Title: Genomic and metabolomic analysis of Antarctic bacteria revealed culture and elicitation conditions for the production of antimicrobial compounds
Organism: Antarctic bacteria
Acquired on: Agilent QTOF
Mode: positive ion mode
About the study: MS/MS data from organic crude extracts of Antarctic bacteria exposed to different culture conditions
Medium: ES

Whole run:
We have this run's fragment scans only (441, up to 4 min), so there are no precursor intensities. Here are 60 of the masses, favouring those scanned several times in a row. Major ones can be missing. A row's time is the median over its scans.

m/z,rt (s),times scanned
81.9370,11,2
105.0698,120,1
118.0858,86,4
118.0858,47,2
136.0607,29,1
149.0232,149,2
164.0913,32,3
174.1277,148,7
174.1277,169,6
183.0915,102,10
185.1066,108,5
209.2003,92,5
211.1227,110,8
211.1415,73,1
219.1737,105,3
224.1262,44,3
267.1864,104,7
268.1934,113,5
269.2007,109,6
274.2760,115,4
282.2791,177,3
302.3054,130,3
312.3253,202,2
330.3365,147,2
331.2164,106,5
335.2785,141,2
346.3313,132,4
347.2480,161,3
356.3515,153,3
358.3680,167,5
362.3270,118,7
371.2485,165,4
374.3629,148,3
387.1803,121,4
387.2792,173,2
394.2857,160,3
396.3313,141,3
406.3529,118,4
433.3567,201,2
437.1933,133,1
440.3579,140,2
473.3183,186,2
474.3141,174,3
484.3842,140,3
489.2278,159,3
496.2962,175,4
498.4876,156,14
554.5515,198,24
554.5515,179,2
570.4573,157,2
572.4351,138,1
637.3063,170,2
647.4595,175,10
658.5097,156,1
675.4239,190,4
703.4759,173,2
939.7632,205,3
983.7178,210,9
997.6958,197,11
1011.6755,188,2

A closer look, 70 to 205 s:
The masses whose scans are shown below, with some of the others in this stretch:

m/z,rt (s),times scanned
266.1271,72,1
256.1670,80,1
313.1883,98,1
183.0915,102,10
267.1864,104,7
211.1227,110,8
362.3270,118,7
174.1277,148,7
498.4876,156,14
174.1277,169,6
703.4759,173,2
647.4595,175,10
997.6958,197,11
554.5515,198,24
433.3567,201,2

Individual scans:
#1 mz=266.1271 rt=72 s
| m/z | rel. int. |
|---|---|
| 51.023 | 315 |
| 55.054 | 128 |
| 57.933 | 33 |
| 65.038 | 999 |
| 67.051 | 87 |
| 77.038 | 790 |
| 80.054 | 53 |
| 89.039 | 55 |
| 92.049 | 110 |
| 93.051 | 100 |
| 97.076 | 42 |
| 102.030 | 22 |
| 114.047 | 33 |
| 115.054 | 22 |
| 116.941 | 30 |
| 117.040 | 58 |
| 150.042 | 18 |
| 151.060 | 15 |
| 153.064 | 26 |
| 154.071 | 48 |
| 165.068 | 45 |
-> Ion C16H16N3O+, likely [M+H]+ of C16H15N3O; structure open.
Fragment ions: 51.023 C4H3+ | 55.054 C4H7+ | 65.038 C5H5+ | 77.038 C6H5+ (loss of C10H11N3O) | 89.039 C7H5+ (loss of C9H11N3O) | 92.049 C6H6N+ (loss of C10H10N2O) | 97.076 C5H9N2+ (loss of C11H7NO) | 165.068 C13H9+ (loss of C3H7N3O)

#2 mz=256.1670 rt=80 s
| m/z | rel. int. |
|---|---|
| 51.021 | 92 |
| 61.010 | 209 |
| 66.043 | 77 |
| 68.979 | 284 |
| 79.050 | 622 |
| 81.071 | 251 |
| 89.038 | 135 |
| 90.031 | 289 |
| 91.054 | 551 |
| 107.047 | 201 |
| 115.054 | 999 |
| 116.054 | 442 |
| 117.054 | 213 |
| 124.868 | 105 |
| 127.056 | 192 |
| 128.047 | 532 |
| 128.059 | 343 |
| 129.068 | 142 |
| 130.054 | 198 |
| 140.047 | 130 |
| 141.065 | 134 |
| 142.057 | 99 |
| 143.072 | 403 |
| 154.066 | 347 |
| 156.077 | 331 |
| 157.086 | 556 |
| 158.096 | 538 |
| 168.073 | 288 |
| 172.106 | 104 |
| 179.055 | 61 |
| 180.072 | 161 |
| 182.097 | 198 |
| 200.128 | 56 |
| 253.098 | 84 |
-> Ion formula probably C17H22NO+. This scan alone may not settle the call. Some main peaks are unassigned, so the spectrum may be mixed.

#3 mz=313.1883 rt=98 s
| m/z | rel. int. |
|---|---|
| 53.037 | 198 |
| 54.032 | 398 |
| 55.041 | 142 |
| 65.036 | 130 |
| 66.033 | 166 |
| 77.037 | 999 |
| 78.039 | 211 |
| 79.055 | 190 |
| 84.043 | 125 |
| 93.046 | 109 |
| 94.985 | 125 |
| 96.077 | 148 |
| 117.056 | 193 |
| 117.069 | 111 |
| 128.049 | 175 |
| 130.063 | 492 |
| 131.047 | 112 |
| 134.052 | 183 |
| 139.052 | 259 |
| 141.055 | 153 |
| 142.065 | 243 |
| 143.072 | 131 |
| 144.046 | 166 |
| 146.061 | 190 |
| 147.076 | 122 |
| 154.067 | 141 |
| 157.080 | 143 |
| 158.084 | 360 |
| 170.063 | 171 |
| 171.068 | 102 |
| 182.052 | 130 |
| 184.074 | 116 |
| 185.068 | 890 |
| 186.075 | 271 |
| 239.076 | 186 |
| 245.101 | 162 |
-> Ion formula probably C19H25N2O2+. This scan alone may not settle the call. Some main peaks are unassigned, so the spectrum may be mixed.

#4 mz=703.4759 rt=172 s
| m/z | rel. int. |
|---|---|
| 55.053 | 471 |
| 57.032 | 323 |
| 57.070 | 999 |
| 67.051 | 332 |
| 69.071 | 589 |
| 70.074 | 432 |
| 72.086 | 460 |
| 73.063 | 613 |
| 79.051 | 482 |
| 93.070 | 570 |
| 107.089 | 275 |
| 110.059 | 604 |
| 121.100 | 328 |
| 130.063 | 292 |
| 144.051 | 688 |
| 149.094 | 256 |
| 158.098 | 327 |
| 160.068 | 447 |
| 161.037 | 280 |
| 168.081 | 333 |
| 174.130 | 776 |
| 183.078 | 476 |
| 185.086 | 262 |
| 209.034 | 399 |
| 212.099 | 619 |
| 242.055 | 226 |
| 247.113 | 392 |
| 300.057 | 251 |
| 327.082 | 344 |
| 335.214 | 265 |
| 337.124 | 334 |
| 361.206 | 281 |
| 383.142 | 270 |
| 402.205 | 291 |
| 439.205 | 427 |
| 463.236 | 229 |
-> Fragments with one fitting formula: 93.070 C7H9+, 69.071 C5H9+, 57.070 C4H9+, 57.032 C3H5O+, 55.053 C4H7+. No confident formula. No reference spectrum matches.

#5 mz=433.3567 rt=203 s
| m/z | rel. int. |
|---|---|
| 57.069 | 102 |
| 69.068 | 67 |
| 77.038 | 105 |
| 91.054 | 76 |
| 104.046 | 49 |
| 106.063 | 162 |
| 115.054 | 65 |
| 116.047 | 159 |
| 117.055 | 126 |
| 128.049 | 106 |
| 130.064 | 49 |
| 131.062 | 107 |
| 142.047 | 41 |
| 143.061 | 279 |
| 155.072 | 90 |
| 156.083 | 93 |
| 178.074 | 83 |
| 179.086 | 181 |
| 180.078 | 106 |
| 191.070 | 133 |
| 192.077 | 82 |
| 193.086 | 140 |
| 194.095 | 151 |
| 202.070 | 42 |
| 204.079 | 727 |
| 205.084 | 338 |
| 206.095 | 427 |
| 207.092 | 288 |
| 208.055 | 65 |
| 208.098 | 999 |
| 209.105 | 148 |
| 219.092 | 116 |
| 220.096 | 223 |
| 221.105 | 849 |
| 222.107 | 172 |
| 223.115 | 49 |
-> Ion C30H45N2+, likely [M+H]+ of C30H44N2; structure open.
Fragment ions: 57.069 C4H9+ | 69.068 C5H9+ | 77.038 C6H5+ | 91.054 C7H7+ | 106.063 C7H8N+ | 115.054 C9H7+ | 128.049 C9H6N+ | 130.064 C9H8N+ | 143.061 C9H7N2+ | 179.086 C14H11+ | 194.095 C14H12N+ | 204.079 C15H10N+ | 206.095 C15H12N+ | 207.092 C14H11N2+ | 209.105 C14H13N2+ | 221.105 C15H13N2+

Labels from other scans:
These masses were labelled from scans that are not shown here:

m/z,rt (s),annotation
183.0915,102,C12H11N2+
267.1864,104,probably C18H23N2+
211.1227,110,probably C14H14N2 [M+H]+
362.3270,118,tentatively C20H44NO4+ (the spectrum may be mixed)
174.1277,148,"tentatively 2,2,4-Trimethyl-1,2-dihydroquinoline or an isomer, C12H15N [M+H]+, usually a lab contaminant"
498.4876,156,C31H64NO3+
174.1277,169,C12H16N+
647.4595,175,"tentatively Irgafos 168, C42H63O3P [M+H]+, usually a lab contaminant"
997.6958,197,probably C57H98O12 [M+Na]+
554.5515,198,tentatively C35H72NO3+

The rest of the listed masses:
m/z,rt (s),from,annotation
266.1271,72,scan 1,probably C16H15N3O [M+H]+
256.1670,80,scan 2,tentatively C17H22NO+ (the spectrum may be mixed)
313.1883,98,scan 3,tentatively C19H25N2O2+ (the spectrum may be mixed)
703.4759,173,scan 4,unknown
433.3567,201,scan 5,probably C30H44N2 [M+H]+